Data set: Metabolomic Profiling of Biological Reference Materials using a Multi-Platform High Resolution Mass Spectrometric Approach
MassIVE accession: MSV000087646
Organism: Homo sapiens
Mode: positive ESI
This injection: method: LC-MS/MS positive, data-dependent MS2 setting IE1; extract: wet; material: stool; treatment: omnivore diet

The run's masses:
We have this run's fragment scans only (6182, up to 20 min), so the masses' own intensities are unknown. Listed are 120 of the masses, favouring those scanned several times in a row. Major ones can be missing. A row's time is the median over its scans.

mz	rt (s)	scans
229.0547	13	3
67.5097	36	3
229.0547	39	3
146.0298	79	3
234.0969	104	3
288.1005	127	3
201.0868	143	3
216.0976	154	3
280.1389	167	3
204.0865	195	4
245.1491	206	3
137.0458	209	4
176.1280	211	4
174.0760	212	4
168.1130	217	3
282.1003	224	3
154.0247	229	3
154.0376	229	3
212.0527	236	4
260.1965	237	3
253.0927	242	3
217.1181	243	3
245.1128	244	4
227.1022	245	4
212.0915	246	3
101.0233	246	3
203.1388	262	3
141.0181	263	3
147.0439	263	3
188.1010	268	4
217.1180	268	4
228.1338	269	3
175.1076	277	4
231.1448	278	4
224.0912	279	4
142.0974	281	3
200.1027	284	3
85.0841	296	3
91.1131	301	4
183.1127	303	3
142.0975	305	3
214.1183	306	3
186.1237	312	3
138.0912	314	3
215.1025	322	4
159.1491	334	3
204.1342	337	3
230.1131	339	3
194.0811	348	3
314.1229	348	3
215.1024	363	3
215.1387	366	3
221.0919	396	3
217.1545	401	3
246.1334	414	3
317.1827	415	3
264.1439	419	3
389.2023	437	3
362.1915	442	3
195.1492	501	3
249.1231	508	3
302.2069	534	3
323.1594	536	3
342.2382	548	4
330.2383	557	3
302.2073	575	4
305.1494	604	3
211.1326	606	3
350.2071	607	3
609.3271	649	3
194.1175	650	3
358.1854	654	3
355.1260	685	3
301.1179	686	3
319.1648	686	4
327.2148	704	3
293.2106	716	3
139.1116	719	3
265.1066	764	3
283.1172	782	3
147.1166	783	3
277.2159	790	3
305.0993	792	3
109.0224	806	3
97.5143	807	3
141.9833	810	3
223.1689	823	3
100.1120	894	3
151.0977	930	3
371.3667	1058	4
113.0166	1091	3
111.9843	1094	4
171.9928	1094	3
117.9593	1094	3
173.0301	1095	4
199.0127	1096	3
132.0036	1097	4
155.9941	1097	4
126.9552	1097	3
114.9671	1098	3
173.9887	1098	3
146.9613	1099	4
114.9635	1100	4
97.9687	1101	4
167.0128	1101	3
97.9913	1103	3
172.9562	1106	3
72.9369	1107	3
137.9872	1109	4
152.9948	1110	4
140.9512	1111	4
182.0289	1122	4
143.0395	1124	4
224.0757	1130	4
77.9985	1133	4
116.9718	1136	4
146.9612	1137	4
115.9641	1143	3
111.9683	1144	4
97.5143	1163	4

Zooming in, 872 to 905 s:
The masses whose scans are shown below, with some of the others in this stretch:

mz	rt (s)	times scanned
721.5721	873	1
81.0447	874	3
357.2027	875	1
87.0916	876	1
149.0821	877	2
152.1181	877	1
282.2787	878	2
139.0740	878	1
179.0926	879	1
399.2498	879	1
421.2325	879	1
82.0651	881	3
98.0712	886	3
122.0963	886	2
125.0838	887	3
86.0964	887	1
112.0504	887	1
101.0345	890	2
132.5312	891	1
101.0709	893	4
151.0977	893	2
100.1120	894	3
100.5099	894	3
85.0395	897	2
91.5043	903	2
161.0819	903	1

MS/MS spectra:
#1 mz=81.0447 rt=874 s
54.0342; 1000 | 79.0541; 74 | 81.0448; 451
Ion C4H5N2+, likely [M+H]+ of C4H4N2; structure open. A better scan would help confirm this.
Chance of each structure: 0.31 Pyrimidine, c1cncnc1 as [M+H]+; 0.06 1H-imidazol-5-ylmethanol, OCc1cnc[nH]1 as [M+H-H2O]+; 0.03 Pyrazine, c1cnccn1 as [M+H]+; 0.60 other
Peaks: 54.0342 C3H4N+ (HCN lost); 81.0448 C4H5N2+ (precursor)

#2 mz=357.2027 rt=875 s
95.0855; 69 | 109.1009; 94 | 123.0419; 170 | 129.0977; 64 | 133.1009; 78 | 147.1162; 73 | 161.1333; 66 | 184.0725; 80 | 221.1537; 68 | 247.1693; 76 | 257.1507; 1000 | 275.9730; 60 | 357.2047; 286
Ion C20H30NaO4+, likely [M+Na]+ of C20H30O4; structure open. A better scan would help confirm this.
Peaks: 95.0855 C7H11+; 109.1009 C8H13+; 123.0419 C5H8NaO2+; 133.1009 C10H13+; 147.1162 C11H15+; 161.1333 C12H17+; 221.1537 C14H21O2+; 247.1693 C16H23O2+; 257.1507 C15H22NaO2+; 357.2047 C20H30NaO4+ (precursor)

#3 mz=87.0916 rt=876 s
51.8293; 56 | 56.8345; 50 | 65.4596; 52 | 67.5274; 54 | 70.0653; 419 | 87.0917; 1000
Ion C4H11N2+, likely [M+H]+ of C4H10N2; structure open. A better scan would help confirm this.
Chance of each structure for C4H10N2 [M+H]+: 0.34 Piperazine, C1CNCCN1; 0.05 1-Aminopyrrolidine, NN1CCCC1; 0.04 3-iminobutan-2-amine, CC(=N)C(C)N; 0.04 butanimidamide, CCCC(=N)N; 0.03 Diazinane, C1CCNNC1; 0.50 other
Peaks: 70.0653 C4H8N+ (NH3 lost); 87.0917 C4H11N2+ (precursor)

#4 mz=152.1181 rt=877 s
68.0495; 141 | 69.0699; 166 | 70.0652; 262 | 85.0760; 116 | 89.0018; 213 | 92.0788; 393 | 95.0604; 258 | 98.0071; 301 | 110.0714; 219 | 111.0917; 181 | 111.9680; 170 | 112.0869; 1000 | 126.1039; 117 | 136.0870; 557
Ion C8H14N3+, likely [M+H]+ of C8H13N3; structure open.
Peaks: 68.0495 C4H6N+ (C4H8N2 lost); 69.0699 C5H9+ (C3H5N3 lost); 70.0652 C4H8N+ (C4H6N2 lost); 85.0760 C4H9N2+ (C4H5N lost); 95.0604 C5H7N2+ (C3H7N lost); 110.0714 C5H8N3+ (C3H6 lost); 111.0917 C6H11N2+ (C2H3N lost); 112.0869 C5H10N3+ (C3H4 lost); 136.0870 C7H10N3+ (CH4 lost)

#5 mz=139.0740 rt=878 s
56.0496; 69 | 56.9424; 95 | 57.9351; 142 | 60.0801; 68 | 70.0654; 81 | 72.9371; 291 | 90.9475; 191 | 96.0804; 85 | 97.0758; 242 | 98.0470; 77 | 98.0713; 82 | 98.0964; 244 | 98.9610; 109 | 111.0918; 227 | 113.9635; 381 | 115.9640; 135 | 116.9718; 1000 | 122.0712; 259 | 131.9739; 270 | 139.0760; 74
Reads as inorganic or metal-containing ion.

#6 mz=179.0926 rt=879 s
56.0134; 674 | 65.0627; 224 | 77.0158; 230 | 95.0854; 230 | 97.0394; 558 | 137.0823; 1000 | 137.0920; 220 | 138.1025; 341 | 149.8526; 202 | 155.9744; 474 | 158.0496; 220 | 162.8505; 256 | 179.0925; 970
Best ion formula, uncertain: C8H11N4O+.
Peaks: 56.0134 C2H2NO+; 97.0394 C4H5N2O+ (C4H6N2 lost); 137.0823 C6H9N4+ (C2H2O lost); 179.0925 C8H11N4O+ (precursor)

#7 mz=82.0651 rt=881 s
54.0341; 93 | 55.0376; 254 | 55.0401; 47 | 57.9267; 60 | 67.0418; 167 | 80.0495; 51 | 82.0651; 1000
The ion is C5H8N+. A better scan would help confirm this.

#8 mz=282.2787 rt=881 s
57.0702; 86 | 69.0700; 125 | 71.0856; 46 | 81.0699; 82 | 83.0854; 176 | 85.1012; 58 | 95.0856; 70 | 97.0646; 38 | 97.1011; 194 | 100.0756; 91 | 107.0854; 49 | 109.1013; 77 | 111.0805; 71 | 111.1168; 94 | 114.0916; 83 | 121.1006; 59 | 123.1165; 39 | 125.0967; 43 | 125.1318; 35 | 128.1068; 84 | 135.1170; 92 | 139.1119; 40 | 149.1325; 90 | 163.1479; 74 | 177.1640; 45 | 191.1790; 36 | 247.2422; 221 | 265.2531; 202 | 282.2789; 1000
[M+H]+ of FA 18:1 amide, C18H35NO; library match, given at the level the spectrum supports. Compound class: fatty acid amide.
Peaks: 57.0702 C4H9+; 69.0700 C5H9+; 71.0856 C5H11+; 81.0699 C6H9+; 83.0854 C6H11+; 85.1012 C6H13+; 95.0856 C7H11+; 97.0646 C6H9O+; 97.1011 C7H13+; 100.0756 C5H10NO+; 107.0854 C8H11+; 109.1013 C8H13+; 111.0805 C7H11O+; 111.1168 C8H15+; 114.0916 C6H12NO+; 121.1006 C9H13+; 123.1165 C9H15+; 125.0967 C8H13O+; 125.1318 C9H17+; 128.1068 C7H14NO+; 135.1170 C10H15+; 139.1119 C9H15O+; 149.1325 C11H17+; 247.2422 C18H31+ (H2O + NH3 lost); 265.2531 C18H33O+ (NH3 lost); 282.2789 C18H36NO+ (precursor)

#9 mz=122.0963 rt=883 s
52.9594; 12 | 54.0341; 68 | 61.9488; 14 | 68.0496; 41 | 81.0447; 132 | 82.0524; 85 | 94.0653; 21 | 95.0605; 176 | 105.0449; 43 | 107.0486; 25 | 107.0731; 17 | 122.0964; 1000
Best ion formula, uncertain: C8H12N+. A better scan would help confirm this.

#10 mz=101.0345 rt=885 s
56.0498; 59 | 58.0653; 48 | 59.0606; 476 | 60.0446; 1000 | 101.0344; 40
Best ion formula, uncertain: C3H5N2O2+. Much of the strong signal is not assigned to this ion.

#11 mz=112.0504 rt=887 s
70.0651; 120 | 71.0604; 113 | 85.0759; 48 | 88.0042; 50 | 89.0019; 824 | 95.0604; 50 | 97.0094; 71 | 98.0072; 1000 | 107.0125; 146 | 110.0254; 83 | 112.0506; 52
Best ion formula, uncertain: C4H6N3O+. The call may need more than this one scan. Much of the strong signal is not assigned to this ion.

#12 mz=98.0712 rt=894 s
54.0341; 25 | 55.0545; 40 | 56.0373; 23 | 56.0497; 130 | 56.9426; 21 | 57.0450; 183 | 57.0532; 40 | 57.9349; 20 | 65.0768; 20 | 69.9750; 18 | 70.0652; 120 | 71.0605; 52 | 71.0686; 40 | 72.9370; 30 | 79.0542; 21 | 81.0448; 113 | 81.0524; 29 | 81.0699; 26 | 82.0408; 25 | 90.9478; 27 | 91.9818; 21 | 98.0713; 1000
Neutral losses: NH3 to 81.0448, HCN to 71.0605. Ranked ion formulas (unconfirmed): C4H8N3+, score 0.93. The first would be C4H7N3 as [M+H]+. If C4H8N3+: peaks explained: 82.0408 C3H4N3+, 81.0448 C4H5N2+, 71.0605 C3H7N2+, 57.0450 C2H5N2+, 56.0497 C3H6N+, 54.0341 C3H4N+.

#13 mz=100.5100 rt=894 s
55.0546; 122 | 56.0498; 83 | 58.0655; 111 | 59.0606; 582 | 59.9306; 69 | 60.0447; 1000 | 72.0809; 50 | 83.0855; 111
Unassigned.

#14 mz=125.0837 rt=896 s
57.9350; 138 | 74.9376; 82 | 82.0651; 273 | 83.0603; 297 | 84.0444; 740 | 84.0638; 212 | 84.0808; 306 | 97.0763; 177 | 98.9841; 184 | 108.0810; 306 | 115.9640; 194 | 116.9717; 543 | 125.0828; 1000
By mass alone: 108.0810 C7H10N+, 97.0763 C5H9N2+, 84.0808 C5H10N+, 84.0444 C4H6NO+, 83.0603 C4H7N2+, 82.0651 C5H8N+. Often a marker: 84.0808 (lysine or pipecolate immonium), 84.0444 (glutamate or glutamine fragment); isomers are possible.

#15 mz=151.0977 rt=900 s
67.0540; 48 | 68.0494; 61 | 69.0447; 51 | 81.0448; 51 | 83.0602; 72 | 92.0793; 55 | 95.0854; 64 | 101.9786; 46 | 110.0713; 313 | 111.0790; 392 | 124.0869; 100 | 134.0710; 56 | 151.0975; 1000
The ion is C7H11N4+.
Peaks: 67.0540 C5H7+ (C2H4N4 lost); 68.0494 C4H6N+ (C3H5N3 lost); 69.0447 C3H5N2+ (C4H6N2 lost); 81.0448 C4H5N2+ (C3H6N2 lost); 83.0602 C4H7N2+ (C3H4N2 lost); 110.0713 C5H8N3+ (C2H3N lost); 124.0869 C6H10N3+ (HCN lost); 134.0710 C7H8N3+ (NH3 lost); 151.0975 C7H11N4+ (precursor)

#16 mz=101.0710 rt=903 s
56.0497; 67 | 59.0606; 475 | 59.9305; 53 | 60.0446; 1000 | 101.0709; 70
The ion is C4H9N2O+.
Peaks: 56.0497 C3H6N+ (CH3NO lost); 59.0606 C2H7N2+ (C2H2O lost); 60.0446 C2H6NO+ (C2H3N lost); 101.0709 C4H9N2O+ (precursor)

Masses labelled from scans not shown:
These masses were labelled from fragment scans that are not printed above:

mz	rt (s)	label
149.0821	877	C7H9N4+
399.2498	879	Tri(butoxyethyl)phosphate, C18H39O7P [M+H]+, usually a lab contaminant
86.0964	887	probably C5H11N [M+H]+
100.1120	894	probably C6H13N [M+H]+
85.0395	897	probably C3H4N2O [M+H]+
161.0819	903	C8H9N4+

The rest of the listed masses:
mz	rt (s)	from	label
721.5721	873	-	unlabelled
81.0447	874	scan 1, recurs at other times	probably C4H4N2 [M+H]+ (perhaps background, or a peak's tail)
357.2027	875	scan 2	probably C20H30O4 [M+Na]+
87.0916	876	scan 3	probably C4H10N2 [M+H]+
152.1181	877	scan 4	probably C8H13N3 [M+H]+
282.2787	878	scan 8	putatively FA 18:1 amide, C18H35NO [M+H]+, usually a lab contaminant
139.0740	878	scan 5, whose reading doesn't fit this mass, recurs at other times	unlabelled (perhaps background, or a peak's tail)
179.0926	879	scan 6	tentatively C8H11N4O+
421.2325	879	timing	probably [M+Na]+ of the molecule that gives 399.2498 (Tri(butoxyethyl)phosphate), usually a lab contaminant
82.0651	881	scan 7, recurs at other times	probably C5H8N+ (perhaps background, or a peak's tail)
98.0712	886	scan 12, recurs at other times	unlabelled (perhaps background, or a peak's tail)
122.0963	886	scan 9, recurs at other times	tentatively C8H12N+ (perhaps background, or a peak's tail)
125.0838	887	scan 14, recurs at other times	unlabelled (perhaps background, or a peak's tail)
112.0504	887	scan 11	tentatively C4H6N3O+ (the spectrum may be mixed)
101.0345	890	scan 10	tentatively C3H5N2O2+ (the spectrum may be mixed)
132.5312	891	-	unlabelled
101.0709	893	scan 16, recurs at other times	C4H9N2O+ (perhaps background, or a peak's tail)
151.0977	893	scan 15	C7H11N4+
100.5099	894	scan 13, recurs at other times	unlabelled (perhaps background, or a peak's tail)
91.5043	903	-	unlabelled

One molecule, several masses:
- At 879 s, 2 masses probably come from one molecule, Tri(butoxyethyl)phosphate (C18H39O7P), usually a lab contaminant: 399.2498 [M+H]+ and 421.2325 [M+Na]+.